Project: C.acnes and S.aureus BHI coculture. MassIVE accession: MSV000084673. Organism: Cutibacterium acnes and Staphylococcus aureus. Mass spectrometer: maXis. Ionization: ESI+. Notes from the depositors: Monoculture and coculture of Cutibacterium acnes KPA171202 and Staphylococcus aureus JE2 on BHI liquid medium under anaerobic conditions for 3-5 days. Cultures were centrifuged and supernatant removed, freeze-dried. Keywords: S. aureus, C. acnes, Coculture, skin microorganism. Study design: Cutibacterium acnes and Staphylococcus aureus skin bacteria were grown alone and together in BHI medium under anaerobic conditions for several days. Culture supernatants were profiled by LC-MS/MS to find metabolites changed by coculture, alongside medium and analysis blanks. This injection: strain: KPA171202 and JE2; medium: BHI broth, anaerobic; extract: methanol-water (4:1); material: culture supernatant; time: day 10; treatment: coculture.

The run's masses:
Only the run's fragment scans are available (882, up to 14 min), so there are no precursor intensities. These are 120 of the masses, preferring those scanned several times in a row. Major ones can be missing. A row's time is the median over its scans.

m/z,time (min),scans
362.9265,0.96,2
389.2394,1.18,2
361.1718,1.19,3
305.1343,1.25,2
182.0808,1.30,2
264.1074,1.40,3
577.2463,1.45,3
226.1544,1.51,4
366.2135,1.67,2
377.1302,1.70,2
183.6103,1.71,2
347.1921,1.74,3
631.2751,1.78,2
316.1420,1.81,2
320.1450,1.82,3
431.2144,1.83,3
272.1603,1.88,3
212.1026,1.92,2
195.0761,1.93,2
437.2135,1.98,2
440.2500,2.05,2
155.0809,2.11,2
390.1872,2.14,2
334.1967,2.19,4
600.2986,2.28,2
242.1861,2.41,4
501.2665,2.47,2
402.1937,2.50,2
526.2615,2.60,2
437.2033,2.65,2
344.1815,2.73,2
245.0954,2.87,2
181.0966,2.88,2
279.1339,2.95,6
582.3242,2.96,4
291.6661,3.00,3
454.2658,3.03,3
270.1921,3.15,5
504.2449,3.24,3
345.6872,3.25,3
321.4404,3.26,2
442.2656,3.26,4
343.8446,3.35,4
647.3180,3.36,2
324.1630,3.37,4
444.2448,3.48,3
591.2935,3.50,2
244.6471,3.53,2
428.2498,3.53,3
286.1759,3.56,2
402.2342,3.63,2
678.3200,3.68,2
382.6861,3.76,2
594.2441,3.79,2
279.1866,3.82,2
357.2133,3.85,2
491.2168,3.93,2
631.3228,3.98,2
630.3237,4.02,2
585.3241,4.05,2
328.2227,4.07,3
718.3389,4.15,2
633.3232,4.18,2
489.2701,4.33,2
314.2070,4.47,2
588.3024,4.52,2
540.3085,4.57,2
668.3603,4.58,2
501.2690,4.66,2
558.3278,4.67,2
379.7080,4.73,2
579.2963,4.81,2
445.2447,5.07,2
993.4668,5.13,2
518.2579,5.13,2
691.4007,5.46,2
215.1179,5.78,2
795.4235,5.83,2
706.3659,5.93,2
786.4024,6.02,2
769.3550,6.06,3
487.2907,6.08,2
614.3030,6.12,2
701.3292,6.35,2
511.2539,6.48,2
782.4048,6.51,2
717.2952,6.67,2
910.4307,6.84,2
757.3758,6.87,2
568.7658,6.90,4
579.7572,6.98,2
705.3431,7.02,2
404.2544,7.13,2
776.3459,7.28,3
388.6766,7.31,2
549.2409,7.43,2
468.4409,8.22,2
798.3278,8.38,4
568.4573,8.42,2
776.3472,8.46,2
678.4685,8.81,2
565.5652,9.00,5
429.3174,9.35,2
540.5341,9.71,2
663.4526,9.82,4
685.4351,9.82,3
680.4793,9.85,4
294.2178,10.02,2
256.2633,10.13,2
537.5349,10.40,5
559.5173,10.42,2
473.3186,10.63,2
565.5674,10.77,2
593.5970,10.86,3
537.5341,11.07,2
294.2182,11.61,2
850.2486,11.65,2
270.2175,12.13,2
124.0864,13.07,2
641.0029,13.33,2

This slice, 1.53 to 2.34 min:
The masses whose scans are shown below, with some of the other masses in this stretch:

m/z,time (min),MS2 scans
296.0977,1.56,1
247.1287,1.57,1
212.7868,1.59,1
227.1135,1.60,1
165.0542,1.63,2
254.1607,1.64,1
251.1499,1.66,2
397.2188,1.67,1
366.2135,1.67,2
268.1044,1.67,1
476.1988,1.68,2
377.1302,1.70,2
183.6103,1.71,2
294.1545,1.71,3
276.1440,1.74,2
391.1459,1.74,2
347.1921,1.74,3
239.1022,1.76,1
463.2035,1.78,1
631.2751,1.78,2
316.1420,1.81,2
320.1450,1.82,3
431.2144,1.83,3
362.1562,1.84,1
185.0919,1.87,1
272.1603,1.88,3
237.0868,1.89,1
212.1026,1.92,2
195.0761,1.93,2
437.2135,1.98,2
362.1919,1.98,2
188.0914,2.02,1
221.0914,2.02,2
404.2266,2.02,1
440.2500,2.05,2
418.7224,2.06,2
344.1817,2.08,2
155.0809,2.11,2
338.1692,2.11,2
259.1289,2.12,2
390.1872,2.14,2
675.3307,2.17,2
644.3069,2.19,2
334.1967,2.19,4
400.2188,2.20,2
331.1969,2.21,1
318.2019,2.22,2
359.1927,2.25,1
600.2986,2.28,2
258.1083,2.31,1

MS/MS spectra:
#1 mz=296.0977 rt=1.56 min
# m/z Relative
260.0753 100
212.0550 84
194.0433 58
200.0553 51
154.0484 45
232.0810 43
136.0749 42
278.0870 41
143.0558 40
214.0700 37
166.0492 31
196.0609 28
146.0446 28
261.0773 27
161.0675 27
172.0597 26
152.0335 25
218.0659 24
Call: Ion C10H18NO9+, likely [M+H]+ of C10H17NO9; structure open.
Chance of each structure for C10H17NO9 [M+H]+:
- O=C(O)CC(NCC(=O)C(O)C(O)C(O)CO)C(=O)O: 18%
- other: 82%
Assigned peaks:
- 136.0749 = C8H10NO+
- 146.0446 = C5H8NO4+
- 152.0335 = C7H6NO3+
- 154.0484 = C7H8NO3+
- 166.0492 = C8H8NO3+
- 172.0597 = C7H10NO4+
- 194.0433 = C9H8NO4+
- 200.0553 = C8H10NO5+
- 212.0550 = C9H10NO5+
- 214.0700 = C9H12NO5+
- 218.0659 = C8H12NO6+ loss of C2H6O3
- 232.0810 = C9H14NO6+ loss of CH2O2 + H2O
- 260.0753 = C10H14NO7+ loss of 2 H2O
- 278.0870 = C10H16NO8+ loss of H2O

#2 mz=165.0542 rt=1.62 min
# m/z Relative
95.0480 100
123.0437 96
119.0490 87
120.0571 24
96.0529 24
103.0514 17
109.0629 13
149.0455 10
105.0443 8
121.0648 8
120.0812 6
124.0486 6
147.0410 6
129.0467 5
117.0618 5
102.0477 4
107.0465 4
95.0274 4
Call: The ion is C9H9O3+.
Assigned peaks:
- 95.0480 = C6H7O+ loss of C3H2O2
- 119.0490 = C8H7O+ loss of CH2O2
- 120.0571 = C8H8O+•
- 121.0648 = C8H9O+ loss of CO2
- 123.0437 = C7H7O2+ loss of C2H2O

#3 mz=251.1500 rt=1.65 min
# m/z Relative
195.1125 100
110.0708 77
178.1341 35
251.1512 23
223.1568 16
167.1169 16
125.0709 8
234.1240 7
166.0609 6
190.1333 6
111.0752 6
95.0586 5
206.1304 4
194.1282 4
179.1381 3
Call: The ion is C12H19N4O2+. Class: Carboxylic acids and derivatives.
Assigned peaks:
- 110.0708 = C5H8N3+
- 125.0709 = C6H9N2O+
- 166.0609 = C7H8N3O2+ loss of C5H11N
- 167.1169 = C9H15N2O+ loss of C3H4N2O
- 190.1333 = C11H16N3+ loss of CH3NO2
- 195.1125 = C10H15N2O2+ loss of C2H4N2
- 251.1512 = precursor

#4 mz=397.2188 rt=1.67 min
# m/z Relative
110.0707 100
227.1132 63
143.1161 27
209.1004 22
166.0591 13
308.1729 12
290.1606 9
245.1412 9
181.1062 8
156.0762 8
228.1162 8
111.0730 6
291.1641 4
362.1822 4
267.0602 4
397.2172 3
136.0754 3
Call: Ion C17H29N6O5+, likely [M+H]+ of C17H28N6O5; structure open. Class: Polypeptides.
Chance of each structure for C17H28N6O5 [M+H]+:
- CC(C)CC(NC(=O)CN)C(=O)NC(Cc1cnc[nH]1)C(=O)NC(C)C(=O)O (in silico): 12%
- CCC(C)C(NC(=O)CN)C(=O)NC(Cc1cnc[nH]1)C(=O)NC(C)C(=O)O (in silico): 10%
- other: 78%
Assigned peaks:
- 110.0707 = C5H8N3+
- 156.0762 = C6H10N3O2+
- 181.1062 = C7H17O5+
- 227.1132 = C9H15N4O3+
- 290.1606 = C14H20N5O2+
- 362.1822 = C17H24N5O4+ loss of H2O + NH3
- 397.2172 = precursor

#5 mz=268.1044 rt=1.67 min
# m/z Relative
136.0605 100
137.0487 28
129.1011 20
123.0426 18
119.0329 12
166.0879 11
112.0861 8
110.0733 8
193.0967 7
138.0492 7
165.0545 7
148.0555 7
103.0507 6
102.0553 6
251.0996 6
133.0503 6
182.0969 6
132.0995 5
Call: Tentatively Adenosine, Nc1ncnc2c1ncn2C1OC(CO)C(O)C1O or a related isomer (C10H13N5O4, [M+H]+). Class: Purine nucleosides.
Chance of each structure for C10H13N5O4 [M+H]+:
- Adenosine, Nc1ncnc2c1ncn2C1OC(CO)C(O)C1O: 25%
- other: 75%
Assigned peaks:
- 102.0553 = C4H8NO2+
- 103.0507 = C3H7N2O2+
- 112.0861 = C5H10N3+
- 119.0329 = C4H7O4+
- 123.0426 = C7H7O2+
- 133.0503 = C6H5N4+

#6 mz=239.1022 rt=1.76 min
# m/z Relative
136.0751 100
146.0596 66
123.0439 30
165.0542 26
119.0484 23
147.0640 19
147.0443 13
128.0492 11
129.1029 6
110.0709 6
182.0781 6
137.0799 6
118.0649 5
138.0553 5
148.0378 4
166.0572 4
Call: Likely Gly-Tyr, NCC(=O)NC(Cc1ccc(O)cc1)C(=O)O or a close isomer (C11H14N2O4, [M+H]+). Class: Carboxylic acids and derivatives.
Assigned peaks:
- 118.0649 = C8H8N+
- 119.0484 = C8H7O+
- 123.0439 = C7H7O2+
- 128.0492 = C9H6N+
- 136.0751 = C8H10NO+
- 146.0596 = C9H8NO+ loss of C2H7NO3
- 147.0443 = C9H7O2+ loss of C2H8N2O2
- 165.0542 = C9H9O3+ loss of C2H6N2O

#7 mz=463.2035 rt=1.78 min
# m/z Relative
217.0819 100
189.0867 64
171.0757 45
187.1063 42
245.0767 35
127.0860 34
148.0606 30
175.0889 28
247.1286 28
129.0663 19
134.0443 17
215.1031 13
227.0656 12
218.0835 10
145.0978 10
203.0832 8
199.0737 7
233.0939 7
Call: Ion C18H31N4O10+, likely [M+H]+ of C18H30N4O10; structure open.
Chance of each structure for C18H30N4O10 [M+H]+:
- CC(C)C(NC(=O)C(CC(=O)O)NC(=O)C(N)C(C)O)C(=O)NC(CCC(=O)O)C(=O)O (in silico): 10%
- other: 90%
Assigned peaks:
- 127.0860 = C6H11N2O+
- 134.0443 = C4H8NO4+
- 148.0606 = C5H10NO4+
- 171.0757 = C7H11N2O3+
- 187.1063 = C8H15N2O3+
- 189.0867 = C7H13N2O4+
- 199.0737 = C13H11O2+
- 217.0819 = C8H13N2O5+
- 227.0656 = C9H11N2O5+
- 245.0767 = C9H13N2O6+
- 247.1286 = C10H19N2O5+

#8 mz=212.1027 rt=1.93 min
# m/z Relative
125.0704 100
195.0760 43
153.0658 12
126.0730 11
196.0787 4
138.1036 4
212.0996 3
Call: Ion C9H14N3O3+, likely [M+H]+ of C9H13N3O3; structure open.
Chance of each structure for C9H13N3O3 [M+H]+:
- NC(=O)CC1NC(=O)C2CCCN2C1=O (in silico): 6%
- 2-amino-3-(4,6-dimethyl-2-oxopyrimidin-1-yl)propanoic acid, Cc1cc(C)n(CC(N)C(=O)O)c(=O)n1: 4%
- other: 90%
Assigned peaks:
- 125.0704 = C6H9N2O+ loss of C3H5NO2
- 153.0658 = C7H9N2O2+ loss of C2H5NO
- 195.0760 = C9H11N2O3+ loss of NH3
- 212.0996 = precursor

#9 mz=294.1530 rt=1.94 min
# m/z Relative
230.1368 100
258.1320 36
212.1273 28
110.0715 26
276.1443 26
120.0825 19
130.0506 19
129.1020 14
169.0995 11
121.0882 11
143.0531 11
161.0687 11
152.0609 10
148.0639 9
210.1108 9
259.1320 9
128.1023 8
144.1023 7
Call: Tentative composition C12H24NO7+. Another ion of the same compound would help confirm this.
Assigned peaks:
- 121.0882 = C8H11N+•
- 152.0609 = C12H8+•
- 210.1108 = C11H16NO3+
- 212.1273 = C11H18NO3+
- 230.1368 = C11H20NO4+ loss of CH2O2 + H2O
- 258.1320 = C12H20NO5+ loss of 2 H2O

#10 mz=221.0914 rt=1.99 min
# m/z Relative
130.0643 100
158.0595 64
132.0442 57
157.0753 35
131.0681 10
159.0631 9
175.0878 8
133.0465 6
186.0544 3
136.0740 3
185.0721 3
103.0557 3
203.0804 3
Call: Ion C11H13N2O3+, likely [M+H]+ of C11H12N2O3; structure open.
Chance of each structure for C11H12N2O3 [M+H]+:
- Oxindolylalanine, NC(CC1C(=O)Nc2ccccc21)C(=O)O: 39%
- 2-amino-3-(3-hydroxyindol-3-yl)propanoic acid, NC(CC1(O)C=Nc2ccccc21)C(=O)O: 5%
- 2-(3-amino-2-oxo-3,4-dihydro-1H-quinolin-4-yl)acetic acid, NC1C(=O)Nc2ccccc2C1CC(=O)O: 4%
- NC1CC2(O)C(O)c3ccccc3N2C1=O (in silico): 3%
- other: 49%
Assigned peaks:
- 130.0643 = C9H8N+ loss of C2H5NO3
- 132.0442 = C8H6NO+ loss of C3H7NO2
- 157.0753 = C10H9N2+ loss of CH2O2 + H2O
- 158.0595 = C10H8NO+ loss of CH5NO2

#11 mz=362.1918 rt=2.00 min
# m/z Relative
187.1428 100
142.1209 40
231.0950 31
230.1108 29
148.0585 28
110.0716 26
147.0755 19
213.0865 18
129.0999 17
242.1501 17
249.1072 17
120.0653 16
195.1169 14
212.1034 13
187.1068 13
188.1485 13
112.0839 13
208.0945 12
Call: Ion C15H28N3O7+, likely [M+H]+ of C15H27N3O7; structure open.
Assigned peaks:
- 110.0716 = C5H8N3+
- 120.0653 = C4H10NO3+
- 147.0755 = C5H11N2O3+
- 187.1068 = C8H15N2O3+
- 187.1428 = C9H19N2O2+
- 212.1034 = C11H16O4+•
- 213.0865 = C9H13N2O4+
- 249.1072 = C9H17N2O6+

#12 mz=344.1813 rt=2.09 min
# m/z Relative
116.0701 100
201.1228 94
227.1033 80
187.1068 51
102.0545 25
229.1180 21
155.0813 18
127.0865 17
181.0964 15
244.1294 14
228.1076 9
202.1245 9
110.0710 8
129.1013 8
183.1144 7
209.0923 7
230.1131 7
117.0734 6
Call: Tentative composition C15H26N3O6+.
Assigned peaks:
- 102.0545 = C4H8NO2+
- 110.0710 = C5H8N3+
- 116.0701 = C5H10NO2+
- 127.0865 = C6H11N2O+
- 129.1013 = C6H13N2O+
- 155.0813 = C7H11N2O2+
- 181.0964 = C9H13N2O2+
- 187.1068 = C8H15N2O3+
- 201.1228 = C9H17N2O3+
- 227.1033 = C13H13N3O+•
- 229.1180 = C10H17N2O4+
- 230.1131 = C9H16N3O4+

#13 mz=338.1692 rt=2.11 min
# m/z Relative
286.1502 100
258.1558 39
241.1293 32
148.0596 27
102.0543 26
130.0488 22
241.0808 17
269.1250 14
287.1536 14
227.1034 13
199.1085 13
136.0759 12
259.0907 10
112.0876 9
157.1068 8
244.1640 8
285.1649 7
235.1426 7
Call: Fragments with one fitting formula: 130.0488 C5H8NO3+, 102.0543 C4H8NO2+.

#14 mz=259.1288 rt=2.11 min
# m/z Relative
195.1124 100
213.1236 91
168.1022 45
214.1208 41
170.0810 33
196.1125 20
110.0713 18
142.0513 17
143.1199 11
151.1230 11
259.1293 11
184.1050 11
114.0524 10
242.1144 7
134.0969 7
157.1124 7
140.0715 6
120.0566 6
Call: The ion is C11H19N2O5+. This scan alone may not settle the call.

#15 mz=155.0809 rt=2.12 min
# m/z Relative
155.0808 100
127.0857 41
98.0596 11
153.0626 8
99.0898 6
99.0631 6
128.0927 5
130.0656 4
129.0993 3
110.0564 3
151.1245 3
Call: Tentatively Cyclo-prolylglycine, O=C1NCC(=O)N2CCCC12 or a related isomer (C7H10N2O2, [M+H]+). This scan alone may not settle the call.
Assigned peaks:
- 98.0596 = C5H8NO+ loss of C2H3NO
- 127.0857 = C6H11N2O+ loss of CO
- 155.0808 = precursor

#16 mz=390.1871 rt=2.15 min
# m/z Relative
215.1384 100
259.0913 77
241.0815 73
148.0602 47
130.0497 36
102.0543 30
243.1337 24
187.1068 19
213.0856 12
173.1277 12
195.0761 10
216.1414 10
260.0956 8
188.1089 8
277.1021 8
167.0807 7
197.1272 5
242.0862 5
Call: Ion C16H28N3O8+, likely [M+H]+ of C16H27N3O8; structure open. Class: Polypeptides.
Chance of each structure for C16H27N3O8 [M+H]+:
- Ile-Glu-Glu, CCC(C)C(N)C(=O)NC(CCC(=O)O)C(=O)NC(CCC(=O)O)C(=O)O: 8%
- Leu-Glu-Glu, CC(C)CC(N)C(=O)NC(CCC(=O)O)C(=O)NC(CCC(=O)O)C(=O)O: 8%
- other: 84%
Assigned peaks:
- 102.0543 = C4H8NO2+
- 130.0497 = C5H8NO3+
- 148.0602 = C5H10NO4+
- 167.0807 = C8H11N2O2+
- 173.1277 = C8H17N2O2+
- 187.1068 = C8H15N2O3+
- 195.0761 = C9H11N2O3+
- 197.1272 = C10H17N2O2+
- 213.0856 = C9H13N2O4+
- 215.1384 = C10H19N2O3+
- 241.0815 = C10H13N2O5+
- 243.1337 = C11H19N2O4+
- 259.0913 = C10H15N2O6+
- 277.1021 = C10H17N2O7+

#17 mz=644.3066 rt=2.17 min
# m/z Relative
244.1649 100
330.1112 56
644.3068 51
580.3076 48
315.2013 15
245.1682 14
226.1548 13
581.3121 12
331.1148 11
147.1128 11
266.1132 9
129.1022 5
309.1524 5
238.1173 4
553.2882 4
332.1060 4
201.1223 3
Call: Tentative composition C27H46N7O9S+.
Assigned peaks:
- 129.1022 = C6H13N2O+
- 147.1128 = C6H15N2O2+
- 226.1548 = C11H20N3O2+
- 238.1173 = C11H16N3O3+
- 244.1649 = C11H22N3O3+
- 309.1524 = C13H25O8+
- 315.2013 = C14H27N4O4+
- 644.3068 = precursor

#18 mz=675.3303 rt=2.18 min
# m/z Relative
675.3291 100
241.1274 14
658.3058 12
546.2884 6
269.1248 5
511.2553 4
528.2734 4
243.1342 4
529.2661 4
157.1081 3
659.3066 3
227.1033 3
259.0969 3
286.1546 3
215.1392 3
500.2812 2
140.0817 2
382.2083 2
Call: Ion C27H47N8O12+, likely [M+H]+ of C27H46N8O12; structure open. Class: Polypeptides.
Chance of each structure for C27H46N8O12 [M+H]+:
- CC(C)CC(NC(=O)C(CCC(=O)O)NC(=O)C(N)CCCN=C(N)N)C(=O)NC(CCC(=O)O)C(=O)NC(CCC(=O)O)C(=O)O: 16%
- CCC(C)C(NC(=O)C(CCC(=O)O)NC(=O)C(N)CCCNC(=N)N)C(=O)NC(CCC(=O)O)C(=O)NC(CCC(=O)O)C(=O)O (in silico): 5%
- other: 79%
Assigned peaks:
- 140.0817 = C6H10N3O+
- 157.1081 = C6H13N4O+
- 227.1033 = C11H11N6+
- 259.0969 = C16H11N4+
- 269.1248 = C12H13N8+
- 286.1546 = C16H20N3O2+
- 511.2553 = C18H37N7O10+•
- 675.3291 = precursor

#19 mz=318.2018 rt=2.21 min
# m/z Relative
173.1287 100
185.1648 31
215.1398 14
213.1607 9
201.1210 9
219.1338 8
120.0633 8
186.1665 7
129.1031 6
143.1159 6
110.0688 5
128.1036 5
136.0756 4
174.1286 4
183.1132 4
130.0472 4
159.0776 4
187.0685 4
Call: Ion C14H28N3O5+, likely [M+H]+ of C14H27N3O5; structure open. This scan alone may not settle the call.
Chance of each structure for C14H27N3O5 [M+H]+:
- Ser-Leu-Val, CC(C)CC(NC(=O)C(N)CO)C(=O)NC(C(=O)O)C(C)C: 27%
- Val-Leu-Ser, CC(C)CC(NC(=O)C(N)C(C)C)C(=O)NC(CO)C(=O)O: 7%
- Ser-Ile-Val, CCC(C)C(NC(=O)C(N)CO)C(=O)NC(C(=O)O)C(C)C: 3%
- other: 63%
Assigned peaks:
- 173.1287 = C8H17N2O2+
- 185.1648 = C10H21N2O+
- 215.1398 = C13H17N3+•
- 219.1338 = C9H19N2O4+ loss of C5H9NO

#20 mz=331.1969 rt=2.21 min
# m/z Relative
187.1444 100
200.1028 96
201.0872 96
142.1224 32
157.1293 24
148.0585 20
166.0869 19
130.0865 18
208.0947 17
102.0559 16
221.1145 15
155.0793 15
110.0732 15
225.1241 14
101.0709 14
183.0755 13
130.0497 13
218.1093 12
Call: Fragments with one fitting formula: 142.1224 C8H16NO+, 130.0497 C5H8NO3+, 101.0709 C4H9N2O+.

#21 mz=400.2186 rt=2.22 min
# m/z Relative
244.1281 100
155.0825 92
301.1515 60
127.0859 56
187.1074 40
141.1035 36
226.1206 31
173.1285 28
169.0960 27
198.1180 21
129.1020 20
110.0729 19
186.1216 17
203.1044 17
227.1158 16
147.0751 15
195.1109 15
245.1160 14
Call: Tentative composition C17H30N5O6+.
Chance of each structure for C17H29N5O6 [M+H]+:
- CC(NC(=O)C1CCCN1C(=O)CNC(=O)C(N)C(C)C)C(=O)NCC(=O)O (in silico): 17%
- other: 83%
Assigned peaks:
- 127.0859 = C6H11N2O+
- 129.1020 = C6H13N2O+
- 147.0751 = C5H11N2O3+
- 169.0960 = C8H13N2O2+
- 173.1285 = C8H17N2O2+
- 187.1074 = C8H15N2O3+
- 203.1044 = C11H13N3O+•
- 244.1281 = C10H18N3O4+

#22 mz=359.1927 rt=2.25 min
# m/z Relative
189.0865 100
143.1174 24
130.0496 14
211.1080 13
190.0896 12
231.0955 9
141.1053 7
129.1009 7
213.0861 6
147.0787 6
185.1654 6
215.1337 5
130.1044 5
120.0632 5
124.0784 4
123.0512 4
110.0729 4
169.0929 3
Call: Fragments with one fitting formula: 143.1174 C7H15N2O+, 130.0496 C5H8NO3+.

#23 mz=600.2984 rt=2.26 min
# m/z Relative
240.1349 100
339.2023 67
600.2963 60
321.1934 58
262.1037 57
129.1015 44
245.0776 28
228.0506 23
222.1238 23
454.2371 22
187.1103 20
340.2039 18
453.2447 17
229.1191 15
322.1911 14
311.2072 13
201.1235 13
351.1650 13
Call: Ion C25H42N7O10+, likely [M+H]+ of C25H41N7O10; structure open. Class: Peptidomimetics.
Chance of each structure for C25H41N7O10 [M+H]+:
- CC(C)C(NC(=O)C(CCCCN)NC(=O)C1CCC(=O)N1)C(=O)NC(CC(N)=O)C(=O)NC(CCC(=O)O)C(=O)O (in silico): 15%
- other: 85%
Assigned peaks:
- 129.1015 = C6H13N2O+
- 187.1103 = C13H15O+
- 222.1238 = C13H18O3+•
- 228.0506 = C10H6N5O2+
- 229.1191 = C11H13N6+
- 245.0776 = C10H9N6O2+
- 262.1037 = C10H12N7O2+
- 311.2072 = C15H27N4O3+
- 351.1650 = C16H23N4O5+
- 600.2963 = precursor

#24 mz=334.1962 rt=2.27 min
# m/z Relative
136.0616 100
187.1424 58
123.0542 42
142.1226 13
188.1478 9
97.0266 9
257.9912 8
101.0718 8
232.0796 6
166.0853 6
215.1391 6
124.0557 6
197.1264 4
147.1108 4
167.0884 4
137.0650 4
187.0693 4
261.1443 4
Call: Ion C14H28N3O6+, likely [M+H]+ of C14H27N3O6; structure open. Class: Polypeptides. This scan alone may not settle the call.
Chance of each structure for C14H27N3O6 [M+H]+:
- Leu-Thr-Thr, CC(C)CC(N)C(=O)NC(C(=O)NC(C(=O)O)C(C)O)C(C)O: 9%
- Ile-Thr-Thr, CCC(C)C(N)C(=O)NC(C(=O)NC(C(=O)O)C(C)O)C(C)O: 3%
- Thr-Ile-Thr, CCC(C)C(NC(=O)C(N)C(C)O)C(=O)NC(C(=O)O)C(C)O: 3%
- other: 85%
Assigned peaks:
- 123.0542 = C6H7N2O+
- 136.0616 = C7H8N2O+•
- 142.1226 = C8H16NO+
- 166.0853 = C9H12NO2+
- 187.1424 = C9H19N2O2+
- 232.0796 = C9H14NO6+

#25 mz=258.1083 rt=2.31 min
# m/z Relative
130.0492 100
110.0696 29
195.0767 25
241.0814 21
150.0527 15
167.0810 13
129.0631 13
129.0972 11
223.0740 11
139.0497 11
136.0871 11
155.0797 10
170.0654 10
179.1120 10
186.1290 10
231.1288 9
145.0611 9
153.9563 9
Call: Ion C10H16N3O5+, likely [M+H]+ of C10H15N3O5; structure open.
Chance of each structure for C10H17N3O6 [M+H-H2O]+:
- gamma-Glutamylglutamine, NC(=O)CCC(NC(=O)CCC(N)C(=O)O)C(=O)O: 9%
- Gln-Glu, NC(=O)CCC(N)C(=O)NC(CCC(=O)O)C(=O)O: 4%
- other: 87%
Assigned peaks:
- 130.0492 = C5H8NO3+
- 136.0871 = C7H10N3+
- 139.0497 = C6H7N2O2+
- 167.0810 = C8H11N2O2+ loss of C2H5NO3
- 241.0814 = C10H13N2O5+ loss of NH3

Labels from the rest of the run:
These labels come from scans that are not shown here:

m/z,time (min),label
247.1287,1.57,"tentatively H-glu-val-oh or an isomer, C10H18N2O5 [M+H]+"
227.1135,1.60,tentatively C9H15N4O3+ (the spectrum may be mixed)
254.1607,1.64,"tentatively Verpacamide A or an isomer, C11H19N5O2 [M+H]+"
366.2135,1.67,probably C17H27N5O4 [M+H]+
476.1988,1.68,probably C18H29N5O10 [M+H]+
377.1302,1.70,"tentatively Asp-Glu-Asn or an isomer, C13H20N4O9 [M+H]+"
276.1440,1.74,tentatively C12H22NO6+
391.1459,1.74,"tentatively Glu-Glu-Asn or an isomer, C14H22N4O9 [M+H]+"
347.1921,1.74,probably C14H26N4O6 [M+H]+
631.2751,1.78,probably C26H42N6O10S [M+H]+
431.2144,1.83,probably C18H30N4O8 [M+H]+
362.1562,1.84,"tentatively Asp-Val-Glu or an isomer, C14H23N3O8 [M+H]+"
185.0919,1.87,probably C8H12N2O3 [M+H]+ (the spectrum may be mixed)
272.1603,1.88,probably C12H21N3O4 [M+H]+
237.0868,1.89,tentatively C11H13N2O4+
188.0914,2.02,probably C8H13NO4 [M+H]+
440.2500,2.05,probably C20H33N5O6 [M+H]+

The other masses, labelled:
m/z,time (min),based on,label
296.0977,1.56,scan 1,probably C10H17NO9 [M+H]+
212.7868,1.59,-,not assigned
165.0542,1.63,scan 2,C9H9O3+
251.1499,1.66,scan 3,C12H19N4O2+
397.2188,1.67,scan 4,probably C17H28N6O5 [M+H]+
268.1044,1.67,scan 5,"tentatively Adenosine or an isomer, C10H13N5O4 [M+H]+"
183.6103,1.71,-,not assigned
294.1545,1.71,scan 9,tentatively C12H24NO7+
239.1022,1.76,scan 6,"likely Gly-Tyr or an isomer, C11H14N2O4 [M+H]+"
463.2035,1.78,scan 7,probably C18H30N4O10 [M+H]+
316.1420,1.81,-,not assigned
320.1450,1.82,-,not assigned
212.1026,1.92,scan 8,probably C9H13N3O3 [M+H]+
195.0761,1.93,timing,probably [M+H-NH3]+ of the molecule that gives 212.1026 (C9H13N3O3)
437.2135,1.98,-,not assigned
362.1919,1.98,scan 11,probably C15H27N3O7 [M+H]+
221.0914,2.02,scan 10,probably C11H12N2O3 [M+H]+
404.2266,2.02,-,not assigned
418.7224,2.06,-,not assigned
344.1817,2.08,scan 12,tentatively C15H26N3O6+
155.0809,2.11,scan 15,"tentatively Cyclo-prolylglycine or an isomer, C7H10N2O2 [M+H]+"
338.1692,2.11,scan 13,not assigned
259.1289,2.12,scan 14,probably C11H19N2O5+
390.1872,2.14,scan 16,probably C16H27N3O8 [M+H]+
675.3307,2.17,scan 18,probably C27H46N8O12 [M+H]+
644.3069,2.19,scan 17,tentatively C27H46N7O9S+
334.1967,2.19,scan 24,probably C14H27N3O6 [M+H]+
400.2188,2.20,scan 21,tentatively C17H30N5O6+
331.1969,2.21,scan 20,not assigned
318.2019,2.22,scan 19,probably C14H27N3O5 [M+H]+
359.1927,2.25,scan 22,not assigned
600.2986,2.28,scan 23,probably C25H41N7O10 [M+H]+
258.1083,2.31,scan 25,probably C10H15N3O5 [M+H]+

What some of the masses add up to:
- At 1.92 min, 2 masses probably come from one molecule, C9H13N3O3: 212.1026 [M+H]+ and 195.0761 [M+H-NH3]+.